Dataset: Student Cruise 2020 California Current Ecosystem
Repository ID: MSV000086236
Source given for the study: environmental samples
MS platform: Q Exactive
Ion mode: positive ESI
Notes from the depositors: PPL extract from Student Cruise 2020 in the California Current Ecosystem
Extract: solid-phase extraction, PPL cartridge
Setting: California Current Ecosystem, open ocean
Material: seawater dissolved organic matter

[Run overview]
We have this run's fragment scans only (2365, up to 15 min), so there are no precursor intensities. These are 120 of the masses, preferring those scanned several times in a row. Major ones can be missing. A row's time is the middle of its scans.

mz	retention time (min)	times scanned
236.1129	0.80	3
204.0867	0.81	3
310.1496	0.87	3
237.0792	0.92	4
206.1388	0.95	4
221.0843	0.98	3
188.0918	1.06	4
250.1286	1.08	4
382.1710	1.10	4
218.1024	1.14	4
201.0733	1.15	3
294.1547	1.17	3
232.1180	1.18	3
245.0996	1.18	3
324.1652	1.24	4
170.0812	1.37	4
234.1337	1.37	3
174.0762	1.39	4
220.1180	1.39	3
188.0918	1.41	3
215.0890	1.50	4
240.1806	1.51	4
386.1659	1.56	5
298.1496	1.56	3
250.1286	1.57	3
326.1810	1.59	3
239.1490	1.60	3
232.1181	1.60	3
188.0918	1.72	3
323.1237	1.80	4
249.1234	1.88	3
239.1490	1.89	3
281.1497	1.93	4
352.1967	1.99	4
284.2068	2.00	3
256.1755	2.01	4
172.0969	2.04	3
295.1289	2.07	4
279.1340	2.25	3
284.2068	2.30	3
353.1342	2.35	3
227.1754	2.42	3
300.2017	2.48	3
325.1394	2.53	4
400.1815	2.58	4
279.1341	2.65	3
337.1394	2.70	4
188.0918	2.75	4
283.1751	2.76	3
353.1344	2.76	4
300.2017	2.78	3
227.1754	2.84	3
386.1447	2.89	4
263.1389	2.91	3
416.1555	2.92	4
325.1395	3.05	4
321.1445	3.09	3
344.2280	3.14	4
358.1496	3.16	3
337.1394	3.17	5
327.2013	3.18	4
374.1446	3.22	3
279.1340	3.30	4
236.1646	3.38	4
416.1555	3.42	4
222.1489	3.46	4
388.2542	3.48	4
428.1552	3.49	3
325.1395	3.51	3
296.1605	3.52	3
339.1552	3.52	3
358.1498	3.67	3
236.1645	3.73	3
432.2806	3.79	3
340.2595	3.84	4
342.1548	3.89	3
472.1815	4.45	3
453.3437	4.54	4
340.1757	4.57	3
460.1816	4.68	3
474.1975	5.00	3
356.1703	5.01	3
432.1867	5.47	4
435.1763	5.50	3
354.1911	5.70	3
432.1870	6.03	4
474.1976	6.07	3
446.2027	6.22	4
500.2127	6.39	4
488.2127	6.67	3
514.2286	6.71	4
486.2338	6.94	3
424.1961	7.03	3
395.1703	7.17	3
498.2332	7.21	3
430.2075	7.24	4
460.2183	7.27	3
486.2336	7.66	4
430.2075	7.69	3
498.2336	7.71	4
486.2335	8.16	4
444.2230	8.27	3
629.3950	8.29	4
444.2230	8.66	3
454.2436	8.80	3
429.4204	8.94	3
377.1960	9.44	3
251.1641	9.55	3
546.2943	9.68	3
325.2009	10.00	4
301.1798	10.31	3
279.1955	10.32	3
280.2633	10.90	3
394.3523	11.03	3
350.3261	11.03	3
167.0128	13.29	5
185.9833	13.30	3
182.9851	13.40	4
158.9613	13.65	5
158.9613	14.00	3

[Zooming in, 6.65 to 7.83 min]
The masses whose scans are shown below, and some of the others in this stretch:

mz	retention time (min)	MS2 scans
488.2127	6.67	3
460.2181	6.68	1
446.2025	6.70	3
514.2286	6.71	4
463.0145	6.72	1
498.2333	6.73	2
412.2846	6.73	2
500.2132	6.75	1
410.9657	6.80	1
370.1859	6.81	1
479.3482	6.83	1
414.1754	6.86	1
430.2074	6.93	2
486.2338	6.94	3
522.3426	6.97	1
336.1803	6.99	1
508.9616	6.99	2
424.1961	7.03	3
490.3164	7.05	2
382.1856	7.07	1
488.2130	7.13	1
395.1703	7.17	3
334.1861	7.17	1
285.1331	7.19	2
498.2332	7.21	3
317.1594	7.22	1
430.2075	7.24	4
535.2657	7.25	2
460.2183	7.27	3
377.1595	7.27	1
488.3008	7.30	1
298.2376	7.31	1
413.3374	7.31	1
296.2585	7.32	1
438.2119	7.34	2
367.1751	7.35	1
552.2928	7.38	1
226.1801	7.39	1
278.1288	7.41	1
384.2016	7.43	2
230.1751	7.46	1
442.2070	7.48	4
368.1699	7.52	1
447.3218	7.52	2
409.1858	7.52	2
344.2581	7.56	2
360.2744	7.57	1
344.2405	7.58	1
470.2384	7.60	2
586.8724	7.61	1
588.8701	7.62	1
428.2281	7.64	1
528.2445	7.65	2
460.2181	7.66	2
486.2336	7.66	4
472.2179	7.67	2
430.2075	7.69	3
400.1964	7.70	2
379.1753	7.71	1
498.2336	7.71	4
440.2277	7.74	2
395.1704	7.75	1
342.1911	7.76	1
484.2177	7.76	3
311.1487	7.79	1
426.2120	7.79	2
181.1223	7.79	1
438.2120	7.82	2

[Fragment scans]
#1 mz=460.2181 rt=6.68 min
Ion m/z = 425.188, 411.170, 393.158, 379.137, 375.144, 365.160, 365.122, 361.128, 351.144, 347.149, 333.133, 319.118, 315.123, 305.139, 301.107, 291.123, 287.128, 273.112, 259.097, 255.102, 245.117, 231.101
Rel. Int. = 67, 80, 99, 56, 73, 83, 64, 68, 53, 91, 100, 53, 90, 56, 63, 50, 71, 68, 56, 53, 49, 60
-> Likely formula C21H30O10 ([M+NH4]+, ion C21H34NO10+).

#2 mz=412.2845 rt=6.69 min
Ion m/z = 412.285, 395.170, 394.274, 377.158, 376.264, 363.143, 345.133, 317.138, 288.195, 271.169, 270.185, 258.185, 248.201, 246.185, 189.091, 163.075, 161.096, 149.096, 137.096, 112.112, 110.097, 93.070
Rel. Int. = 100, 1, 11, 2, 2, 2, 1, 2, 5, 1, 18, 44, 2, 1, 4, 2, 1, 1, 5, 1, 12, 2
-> Ion formula C26H38NO3+; adduct and structure open. Estimated probability 0.97.
Peak assignments:
  412.285 precursor
  258.185 C17H24NO+
  189.091 C12H13O2+
  163.075 C10H11O2+
  137.096 C9H13O+
  110.097 C7H12N+
  93.070 C7H9+

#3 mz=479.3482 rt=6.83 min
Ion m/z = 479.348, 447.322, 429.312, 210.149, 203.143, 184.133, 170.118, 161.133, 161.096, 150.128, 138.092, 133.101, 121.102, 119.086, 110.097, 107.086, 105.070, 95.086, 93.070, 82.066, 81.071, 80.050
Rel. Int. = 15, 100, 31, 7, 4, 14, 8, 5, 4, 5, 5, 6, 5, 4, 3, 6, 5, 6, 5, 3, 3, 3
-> Likely formula C27H46N2O5 ([M+H]+, ion C27H47N2O5+). Estimated probability 0.97.
Peak assignments:
  479.348 precursor
  447.322 C26H43N2O4+ loss of CH4O
  429.312 C26H41N2O3+
  210.149 C12H20NO2+
  203.143 C14H19O+
  184.133 C10H18NO2+
  170.118 C9H16NO2+
  161.133 C12H17+
  150.128 C10H16N+
  138.092 C8H12NO+
  133.101 C10H13+
  121.102 C9H13+
  119.086 C9H11+
  107.086 C8H11+
  105.070 C8H9+
  95.086 C7H11+
  93.070 C7H9+

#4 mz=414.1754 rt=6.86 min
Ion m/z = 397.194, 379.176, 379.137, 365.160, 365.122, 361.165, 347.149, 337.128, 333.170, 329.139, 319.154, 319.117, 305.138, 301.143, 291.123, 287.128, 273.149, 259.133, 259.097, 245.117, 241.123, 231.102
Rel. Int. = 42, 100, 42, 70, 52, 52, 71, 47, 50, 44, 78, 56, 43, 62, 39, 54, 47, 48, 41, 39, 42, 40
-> Likely formula C19H24O9 ([M+NH4]+, ion C19H28NO9+). Estimated probability 0.98.
Peak assignments:
  319.154 C18H23O5+ loss of CH5NO4
  305.138 C17H21O5+
  301.143 C18H21O4+
  291.123 C16H19O5+
  287.128 C17H19O4+
  273.149 C17H21O3+
  259.133 C16H19O3+
  245.117 C15H17O3+
  241.123 C16H17O2+
  231.102 C14H15O3+

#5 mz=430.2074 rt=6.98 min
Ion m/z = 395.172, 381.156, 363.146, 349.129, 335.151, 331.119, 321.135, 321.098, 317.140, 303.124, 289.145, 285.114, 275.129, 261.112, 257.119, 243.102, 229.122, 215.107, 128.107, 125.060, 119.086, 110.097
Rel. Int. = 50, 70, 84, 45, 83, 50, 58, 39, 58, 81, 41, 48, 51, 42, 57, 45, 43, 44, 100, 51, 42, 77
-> Ion formula C20H32NO9+; adduct and structure open. Estimated probability 0.95.
Peak assignments:
  395.172 C20H27O8+ loss of H2O + NH3
  381.156 C19H25O8+
  363.146 C19H23O7+
  349.129 C18H21O7+
  335.151 C18H23O6+
  331.119 C18H19O6+
  321.135 C17H21O6+
  317.140 C18H21O5+
  303.124 C17H19O5+
  289.145 C17H21O4+
  285.114 C17H17O4+
  229.122 C15H17O2+
  215.107 C14H15O2+
  125.060 C7H9O2+
  119.086 C9H11+

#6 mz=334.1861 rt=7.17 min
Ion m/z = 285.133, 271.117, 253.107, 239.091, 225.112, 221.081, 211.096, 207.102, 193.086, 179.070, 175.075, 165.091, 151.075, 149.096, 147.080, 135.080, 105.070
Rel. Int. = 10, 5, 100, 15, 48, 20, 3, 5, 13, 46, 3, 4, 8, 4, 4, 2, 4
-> Likely formula C15H24O7 ([M+NH4]+, ion C15H28NO7+). Estimated probability 0.97.
Peak assignments:
  253.107 C13H17O5+
  239.091 C12H15O5+
  225.112 C12H17O4+
  221.081 C12H13O4+
  207.102 C12H15O3+
  179.070 C10H11O3+
  151.075 C9H11O2+
  149.096 C10H13O+

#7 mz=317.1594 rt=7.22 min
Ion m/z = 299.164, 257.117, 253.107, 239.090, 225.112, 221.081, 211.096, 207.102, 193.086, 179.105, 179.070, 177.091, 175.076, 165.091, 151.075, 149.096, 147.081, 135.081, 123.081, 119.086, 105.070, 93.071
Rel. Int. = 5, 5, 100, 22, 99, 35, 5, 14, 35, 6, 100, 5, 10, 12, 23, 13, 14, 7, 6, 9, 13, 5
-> Appears at about the same time as scan 6, and the two masses fit one molecule, C15H24O7, as [M+NH4]+ there and [M+H]+ here. So this ion is probably C15H25O7+.

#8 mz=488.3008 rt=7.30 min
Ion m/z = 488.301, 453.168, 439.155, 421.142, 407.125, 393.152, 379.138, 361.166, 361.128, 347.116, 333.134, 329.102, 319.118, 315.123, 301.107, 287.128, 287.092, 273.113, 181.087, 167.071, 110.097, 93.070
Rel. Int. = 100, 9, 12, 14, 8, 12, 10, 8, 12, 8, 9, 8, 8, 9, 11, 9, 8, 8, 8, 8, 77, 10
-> Ion formula probably C28H42NO6+. Estimated probability 0.88.
Peak assignments:
  488.301 precursor
  361.166 C20H25O6+
  333.134 C18H21O6+
  319.118 C17H19O6+
  301.107 C17H17O5+
  287.128 C17H19O4+
  287.092 C16H15O5+
  273.113 C16H17O4+
  181.087 C10H13O3+
  167.071 C9H11O3+
  110.097 C7H12N+
  93.070 C7H9+

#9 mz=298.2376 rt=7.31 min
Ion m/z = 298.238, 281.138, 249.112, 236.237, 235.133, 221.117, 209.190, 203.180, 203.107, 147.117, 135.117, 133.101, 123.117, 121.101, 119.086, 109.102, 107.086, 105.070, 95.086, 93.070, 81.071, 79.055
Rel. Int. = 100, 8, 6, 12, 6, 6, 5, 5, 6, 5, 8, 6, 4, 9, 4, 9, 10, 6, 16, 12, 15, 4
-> Ion formula C17H32NO3+; adduct and structure open. Estimated probability 1.00.
Peak assignments:
  298.238 precursor
  236.237 C16H30N+ loss of CH2O3
  209.190 C14H25O+ loss of C3H7NO2
  203.180 C15H23+
  147.117 C11H15+
  135.117 C10H15+
  133.101 C10H13+
  123.117 C9H15+
  121.101 C9H13+
  119.086 C9H11+
  109.102 C8H13+
  107.086 C8H11+
  105.070 C8H9+
  95.086 C7H11+
  93.070 C7H9+
  81.071 C6H9+
  79.055 C6H7+

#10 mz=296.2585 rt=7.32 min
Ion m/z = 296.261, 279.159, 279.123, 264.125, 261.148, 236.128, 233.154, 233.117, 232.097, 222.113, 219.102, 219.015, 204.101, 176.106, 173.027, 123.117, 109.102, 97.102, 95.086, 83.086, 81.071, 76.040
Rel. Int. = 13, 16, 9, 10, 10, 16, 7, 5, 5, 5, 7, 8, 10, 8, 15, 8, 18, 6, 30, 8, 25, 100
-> Tentative formulas, best first: C18H34NO2+ 0.66. Assuming C18H34NO2+: fragments: 123.117 C9H15+, 109.102 C8H13+, 97.102 C7H13+, 95.086 C7H11+, 83.086 C6H11+, 81.071 C6H9+, 76.040 C2H6NO2+.

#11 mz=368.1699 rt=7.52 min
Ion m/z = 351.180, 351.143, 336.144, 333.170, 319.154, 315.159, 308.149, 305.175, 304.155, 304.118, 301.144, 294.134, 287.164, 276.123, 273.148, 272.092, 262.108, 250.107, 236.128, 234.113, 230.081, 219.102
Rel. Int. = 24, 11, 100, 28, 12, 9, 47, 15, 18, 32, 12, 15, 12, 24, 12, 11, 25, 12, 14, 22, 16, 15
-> Likely formula C18H25NO7 ([M+H]+, ion C18H26NO7+). Estimated probability 0.86.
Peak assignments:
  336.144 C17H22NO6+ loss of CH4O
  308.149 C16H22NO5+ loss of C2H4O2
  304.155 C17H22NO4+ loss of CH2O2 + H2O
  304.118 C16H18NO5+
  294.134 C15H20NO5+ loss of C3H6O2
  262.108 C14H16NO4+
  250.107 C13H16NO4+
  236.128 C13H18NO3+
  234.113 C13H16NO3+
  219.102 C13H15O3+

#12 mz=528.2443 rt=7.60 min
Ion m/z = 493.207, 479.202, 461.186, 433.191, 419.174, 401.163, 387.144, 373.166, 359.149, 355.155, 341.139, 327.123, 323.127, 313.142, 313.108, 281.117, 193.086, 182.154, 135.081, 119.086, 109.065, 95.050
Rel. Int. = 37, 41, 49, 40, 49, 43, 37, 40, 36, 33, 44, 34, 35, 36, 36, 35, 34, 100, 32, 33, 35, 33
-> Ion formula C25H38NO11+; adduct and structure open. Another ion of the same compound would help confirm this. Estimated probability 0.93.
Peak assignments:
  281.117 C18H17O3+
  193.086 C11H13O3+
  182.154 C11H20NO+
  135.081 C9H11O+
  119.086 C9H11+
  109.065 C7H9O+
  95.050 C6H7O+

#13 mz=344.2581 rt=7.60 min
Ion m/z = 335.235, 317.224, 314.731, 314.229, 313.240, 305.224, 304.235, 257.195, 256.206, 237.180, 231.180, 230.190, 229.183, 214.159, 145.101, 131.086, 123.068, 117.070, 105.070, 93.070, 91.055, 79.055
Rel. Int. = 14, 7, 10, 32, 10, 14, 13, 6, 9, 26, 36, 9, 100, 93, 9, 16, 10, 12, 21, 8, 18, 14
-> Fragments with one fitting formula: 145.101 C11H13+, 131.086 C10H11+, 117.070 C9H9+, 105.070 C8H9+, 93.070 C7H9+, 91.055 C7H7+, 79.055 C6H7+. Often a marker: 91.055 (benzyl or tropylium); isomers are possible.

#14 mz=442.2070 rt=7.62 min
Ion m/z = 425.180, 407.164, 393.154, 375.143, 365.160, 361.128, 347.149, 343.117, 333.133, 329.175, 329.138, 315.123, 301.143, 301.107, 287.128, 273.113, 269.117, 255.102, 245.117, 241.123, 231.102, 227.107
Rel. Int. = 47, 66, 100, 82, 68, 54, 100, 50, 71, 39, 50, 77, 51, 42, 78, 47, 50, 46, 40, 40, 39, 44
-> Likely formula C21H28O9 ([M+NH4]+, ion C21H32NO9+).

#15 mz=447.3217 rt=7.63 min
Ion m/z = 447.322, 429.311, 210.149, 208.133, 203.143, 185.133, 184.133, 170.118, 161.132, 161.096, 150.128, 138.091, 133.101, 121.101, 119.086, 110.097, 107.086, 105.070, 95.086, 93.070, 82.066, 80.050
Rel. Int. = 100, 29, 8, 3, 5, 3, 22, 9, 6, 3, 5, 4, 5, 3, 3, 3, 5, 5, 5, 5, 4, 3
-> Ion formula C26H43N2O4+; adduct and structure open. Estimated probability 1.00.
Peak assignments:
  447.322 precursor
  210.149 C12H20NO2+
  208.133 C12H18NO2+
  203.143 C14H19O+
  185.133 C14H17+
  184.133 C10H18NO2+
  170.118 C9H16NO2+
  161.132 C12H17+
  161.096 C11H13O+
  150.128 C10H16N+
  138.091 C8H12NO+
  133.101 C10H13+
  121.101 C9H13+
  119.086 C9H11+
  110.097 C7H12N+
  107.086 C8H11+
  105.070 C8H9+
  95.086 C7H11+
  93.070 C7H9+
  82.066 C5H8N+
  80.050 C5H6N+

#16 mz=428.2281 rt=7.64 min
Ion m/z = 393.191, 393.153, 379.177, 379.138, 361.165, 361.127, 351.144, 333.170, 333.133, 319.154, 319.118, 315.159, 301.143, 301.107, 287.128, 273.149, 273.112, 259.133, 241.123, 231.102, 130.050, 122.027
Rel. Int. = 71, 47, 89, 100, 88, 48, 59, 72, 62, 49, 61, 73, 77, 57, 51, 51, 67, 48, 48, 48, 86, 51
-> Ion formula C21H34NO8+; adduct and structure open.

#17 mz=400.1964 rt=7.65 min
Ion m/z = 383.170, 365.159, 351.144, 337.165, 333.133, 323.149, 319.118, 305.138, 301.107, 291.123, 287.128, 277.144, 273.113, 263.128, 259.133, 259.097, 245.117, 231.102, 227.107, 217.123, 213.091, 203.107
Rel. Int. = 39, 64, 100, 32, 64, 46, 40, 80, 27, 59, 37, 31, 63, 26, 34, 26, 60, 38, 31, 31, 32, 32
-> Likely formula C19H26O8 ([M+NH4]+, ion C19H30NO8+). Estimated probability 0.98.
Peak assignments:
  383.170 C19H27O8+ loss of NH3
  337.165 C18H25O6+ loss of CH5NO2
  333.133 C18H21O6+
  323.149 C17H23O6+ loss of C2H7NO2
  305.138 C17H21O5+
  301.107 C17H17O5+
  291.123 C16H19O5+
  287.128 C17H19O4+
  277.144 C16H21O4+
  273.113 C16H17O4+
  259.133 C16H19O3+
  217.123 C14H17O2+
  213.091 C14H13O2+
  203.107 C13H15O2+

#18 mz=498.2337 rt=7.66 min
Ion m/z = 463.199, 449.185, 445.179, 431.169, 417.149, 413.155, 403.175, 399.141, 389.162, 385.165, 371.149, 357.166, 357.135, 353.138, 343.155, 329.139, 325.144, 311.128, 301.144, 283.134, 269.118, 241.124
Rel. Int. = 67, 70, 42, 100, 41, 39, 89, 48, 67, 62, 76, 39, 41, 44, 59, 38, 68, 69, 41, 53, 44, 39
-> Likely formula C24H32O10 ([M+NH4]+, ion C24H36NO10+).

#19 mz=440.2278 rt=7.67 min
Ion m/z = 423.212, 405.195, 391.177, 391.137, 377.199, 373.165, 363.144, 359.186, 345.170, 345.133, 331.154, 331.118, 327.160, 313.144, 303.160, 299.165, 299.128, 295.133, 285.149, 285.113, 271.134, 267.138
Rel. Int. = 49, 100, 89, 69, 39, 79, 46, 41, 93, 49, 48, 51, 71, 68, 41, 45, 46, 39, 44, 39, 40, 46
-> Ion formula C22H34NO8+; adduct and structure open. Estimated probability 1.00.
Peak assignments:
  391.177 C21H27O7+
  373.165 C21H25O6+
  363.144 C19H23O7+
  359.186 C21H27O5+
  345.170 C20H25O5+
  331.154 C19H23O5+
  327.160 C20H23O4+
  313.144 C19H21O4+
  303.160 C18H23O4+
  299.165 C19H23O3+
  295.133 C19H19O3+

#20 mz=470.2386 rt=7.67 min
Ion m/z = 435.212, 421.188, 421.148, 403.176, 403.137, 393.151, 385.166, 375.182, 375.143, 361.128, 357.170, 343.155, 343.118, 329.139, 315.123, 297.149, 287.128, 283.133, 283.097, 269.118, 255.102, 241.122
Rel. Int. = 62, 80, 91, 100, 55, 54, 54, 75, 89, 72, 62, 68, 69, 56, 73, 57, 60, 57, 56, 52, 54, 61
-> Likely formula C23H32O9 ([M+NH4]+, ion C23H36NO9+).

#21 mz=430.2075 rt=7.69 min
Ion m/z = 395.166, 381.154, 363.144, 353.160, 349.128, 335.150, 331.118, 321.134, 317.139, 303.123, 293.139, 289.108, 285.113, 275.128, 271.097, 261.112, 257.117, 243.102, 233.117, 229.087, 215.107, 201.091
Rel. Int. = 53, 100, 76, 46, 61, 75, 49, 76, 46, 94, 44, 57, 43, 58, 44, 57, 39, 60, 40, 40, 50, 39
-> Likely formula C20H28O9 ([M+NH4]+, ion C20H32NO9+). Estimated probability 0.97.
Peak assignments:
  353.160 C18H25O7+ loss of C2H7NO2
  349.128 C18H21O7+
  335.150 C18H23O6+
  331.118 C18H19O6+
  321.134 C17H21O6+
  317.139 C18H21O5+
  303.123 C17H19O5+
  293.139 C16H21O5+
  285.113 C17H17O4+
  229.087 C14H13O3+
  215.107 C14H15O2+
  201.091 C13H13O2+

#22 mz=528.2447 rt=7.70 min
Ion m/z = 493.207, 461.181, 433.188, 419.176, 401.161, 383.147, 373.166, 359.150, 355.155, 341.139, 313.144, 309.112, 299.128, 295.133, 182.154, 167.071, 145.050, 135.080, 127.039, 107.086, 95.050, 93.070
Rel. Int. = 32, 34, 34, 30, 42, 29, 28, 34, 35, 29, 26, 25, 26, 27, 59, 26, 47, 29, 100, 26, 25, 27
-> Ion formula probably C25H38NO11+. Another ion of the same compound would help confirm this. Estimated probability 0.83.
Peak assignments:
  461.181 C24H29O9+
  433.188 C23H29O8+
  401.161 C22H25O7+
  182.154 C11H20NO+
  167.071 C9H11O3+
  145.050 C6H9O4+
  135.080 C9H11O+
  127.039 C6H7O3+
  107.086 C8H11+
  95.050 C6H7O+
  93.070 C7H9+

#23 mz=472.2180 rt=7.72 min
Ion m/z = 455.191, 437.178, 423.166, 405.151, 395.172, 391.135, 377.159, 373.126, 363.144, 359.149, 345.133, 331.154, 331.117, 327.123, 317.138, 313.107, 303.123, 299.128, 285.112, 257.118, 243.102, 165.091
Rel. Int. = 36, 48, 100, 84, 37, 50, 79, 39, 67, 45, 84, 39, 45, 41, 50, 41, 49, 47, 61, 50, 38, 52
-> Likely formula C22H30O10 ([M+NH4]+, ion C22H34NO10+).

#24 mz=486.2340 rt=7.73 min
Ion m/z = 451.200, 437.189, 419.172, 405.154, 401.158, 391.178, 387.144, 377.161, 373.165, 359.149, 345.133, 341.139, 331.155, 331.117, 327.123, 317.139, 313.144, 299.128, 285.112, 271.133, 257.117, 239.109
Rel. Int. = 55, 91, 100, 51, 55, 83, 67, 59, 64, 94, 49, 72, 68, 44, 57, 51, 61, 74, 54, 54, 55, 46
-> Likely formula C23H32O10 ([M+NH4]+, ion C23H36NO10+).

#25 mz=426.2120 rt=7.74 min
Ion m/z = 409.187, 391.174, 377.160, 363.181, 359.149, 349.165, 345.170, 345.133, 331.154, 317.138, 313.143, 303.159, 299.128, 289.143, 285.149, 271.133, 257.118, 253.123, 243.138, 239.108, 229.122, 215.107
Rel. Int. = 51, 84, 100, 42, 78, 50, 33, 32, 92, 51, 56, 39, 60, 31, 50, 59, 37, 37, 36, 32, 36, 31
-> Likely formula C21H28O8 ([M+NH4]+, ion C21H32NO8+).

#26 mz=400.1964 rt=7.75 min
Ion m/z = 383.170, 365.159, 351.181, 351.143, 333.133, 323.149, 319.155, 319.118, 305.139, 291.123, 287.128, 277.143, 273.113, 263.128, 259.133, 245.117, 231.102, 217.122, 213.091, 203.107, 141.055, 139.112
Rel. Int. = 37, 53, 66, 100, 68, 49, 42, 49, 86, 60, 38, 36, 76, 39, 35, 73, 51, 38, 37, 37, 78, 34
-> Likely formula C19H26O8 ([M+NH4]+, ion C19H30NO8+). Estimated probability 0.99.
Peak assignments:
  323.149 C17H23O6+ loss of C2H7NO2
  319.155 C18H23O5+
  319.118 C17H19O6+
  305.139 C17H21O5+
  291.123 C16H19O5+
  287.128 C17H19O4+
  277.143 C16H21O4+
  273.113 C16H17O4+
  263.128 C15H19O4+
  259.133 C16H19O3+
  217.122 C14H17O2+
  213.091 C14H13O2+
  203.107 C13H15O2+
  141.055 C7H9O3+
  139.112 C9H15O+

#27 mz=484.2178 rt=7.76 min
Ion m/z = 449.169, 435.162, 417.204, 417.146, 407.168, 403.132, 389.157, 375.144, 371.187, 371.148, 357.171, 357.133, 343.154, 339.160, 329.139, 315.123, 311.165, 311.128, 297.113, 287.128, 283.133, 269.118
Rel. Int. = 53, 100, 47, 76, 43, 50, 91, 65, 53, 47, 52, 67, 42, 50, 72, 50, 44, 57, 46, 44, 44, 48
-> Ion formula C23H34NO10+; adduct and structure open. This scan alone may not settle the call.

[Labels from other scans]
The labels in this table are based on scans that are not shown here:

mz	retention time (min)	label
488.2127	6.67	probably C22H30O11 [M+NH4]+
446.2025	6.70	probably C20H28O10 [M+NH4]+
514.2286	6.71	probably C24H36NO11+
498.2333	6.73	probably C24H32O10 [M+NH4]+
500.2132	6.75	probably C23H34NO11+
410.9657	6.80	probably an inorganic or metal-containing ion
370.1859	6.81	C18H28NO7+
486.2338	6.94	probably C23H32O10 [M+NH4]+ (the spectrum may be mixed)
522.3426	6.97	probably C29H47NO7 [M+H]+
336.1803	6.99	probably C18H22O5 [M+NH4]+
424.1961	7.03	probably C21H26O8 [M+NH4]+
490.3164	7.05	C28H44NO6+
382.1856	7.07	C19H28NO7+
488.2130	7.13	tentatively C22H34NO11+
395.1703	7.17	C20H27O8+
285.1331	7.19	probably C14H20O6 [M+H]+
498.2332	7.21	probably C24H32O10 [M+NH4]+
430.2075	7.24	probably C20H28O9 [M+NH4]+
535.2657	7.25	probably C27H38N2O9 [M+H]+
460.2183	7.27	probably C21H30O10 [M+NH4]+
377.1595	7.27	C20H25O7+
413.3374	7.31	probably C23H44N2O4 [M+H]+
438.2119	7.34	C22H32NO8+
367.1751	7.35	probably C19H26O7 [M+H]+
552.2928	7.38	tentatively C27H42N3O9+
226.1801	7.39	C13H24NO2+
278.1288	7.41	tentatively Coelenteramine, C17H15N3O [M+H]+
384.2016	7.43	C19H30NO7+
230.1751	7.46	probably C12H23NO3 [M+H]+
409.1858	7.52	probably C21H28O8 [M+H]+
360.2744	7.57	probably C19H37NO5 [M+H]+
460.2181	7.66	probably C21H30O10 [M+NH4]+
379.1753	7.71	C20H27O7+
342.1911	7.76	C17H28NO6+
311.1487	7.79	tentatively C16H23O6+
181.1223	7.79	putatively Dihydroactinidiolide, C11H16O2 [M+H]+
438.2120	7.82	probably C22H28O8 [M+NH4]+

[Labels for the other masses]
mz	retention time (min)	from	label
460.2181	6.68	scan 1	probably C21H30O10 [M+NH4]+
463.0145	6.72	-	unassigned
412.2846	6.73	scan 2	C26H38NO3+
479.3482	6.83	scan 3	probably C27H46N2O5 [M+H]+
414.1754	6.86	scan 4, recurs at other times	probably C19H24O9 [M+NH4]+ (perhaps background, or a peak's tail)
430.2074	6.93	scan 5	C20H32NO9+
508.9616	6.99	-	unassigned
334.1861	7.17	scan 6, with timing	probably [M+NH4]+ of the molecule that gives 317.1594 (C15H24O7)
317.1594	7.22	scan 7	probably C15H24O7 [M+H]+
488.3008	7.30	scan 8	tentatively C28H42NO6+
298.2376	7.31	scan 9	C17H32NO3+
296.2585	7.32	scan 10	unassigned
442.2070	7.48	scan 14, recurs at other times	probably C21H28O9 [M+NH4]+ (perhaps background, or a peak's tail)
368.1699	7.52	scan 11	probably C18H25NO7 [M+H]+
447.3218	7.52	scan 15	C26H43N2O4+
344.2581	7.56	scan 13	unassigned
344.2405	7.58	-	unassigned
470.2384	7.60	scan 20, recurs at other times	probably C23H32O9 [M+NH4]+ (perhaps background, or a peak's tail)
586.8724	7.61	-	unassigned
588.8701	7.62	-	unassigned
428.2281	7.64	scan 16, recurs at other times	probably C21H34NO8+ (perhaps background, or a peak's tail)
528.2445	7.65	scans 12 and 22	probably C25H38NO11+
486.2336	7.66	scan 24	probably C23H32O10 [M+NH4]+
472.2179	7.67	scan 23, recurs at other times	probably C22H30O10 [M+NH4]+ (perhaps background, or a peak's tail)
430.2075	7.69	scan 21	probably C20H28O9 [M+NH4]+
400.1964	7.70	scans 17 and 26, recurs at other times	probably C19H26O8 [M+NH4]+ (perhaps background, or a peak's tail)
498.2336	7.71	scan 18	probably C24H32O10 [M+NH4]+
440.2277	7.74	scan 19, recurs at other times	C22H34NO8+ (perhaps background, or a peak's tail)
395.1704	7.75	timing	probably [M+H-H2O]+ of the molecule that gives 430.2075 (C20H28O9)
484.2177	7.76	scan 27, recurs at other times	probably C23H34NO10+ (perhaps background, or a peak's tail)
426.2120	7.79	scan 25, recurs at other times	probably C21H28O8 [M+NH4]+ (perhaps background, or a peak's tail)

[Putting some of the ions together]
- At 7.22 min, 2 masses probably come from one molecule, C15H24O7: 317.1594 [M+H]+ and 334.1861 [M+NH4]+.
- At 7.69 min, 2 masses probably come from one molecule, C20H28O9: 430.2075 [M+NH4]+ and 395.1704 [M+H-H2O]+.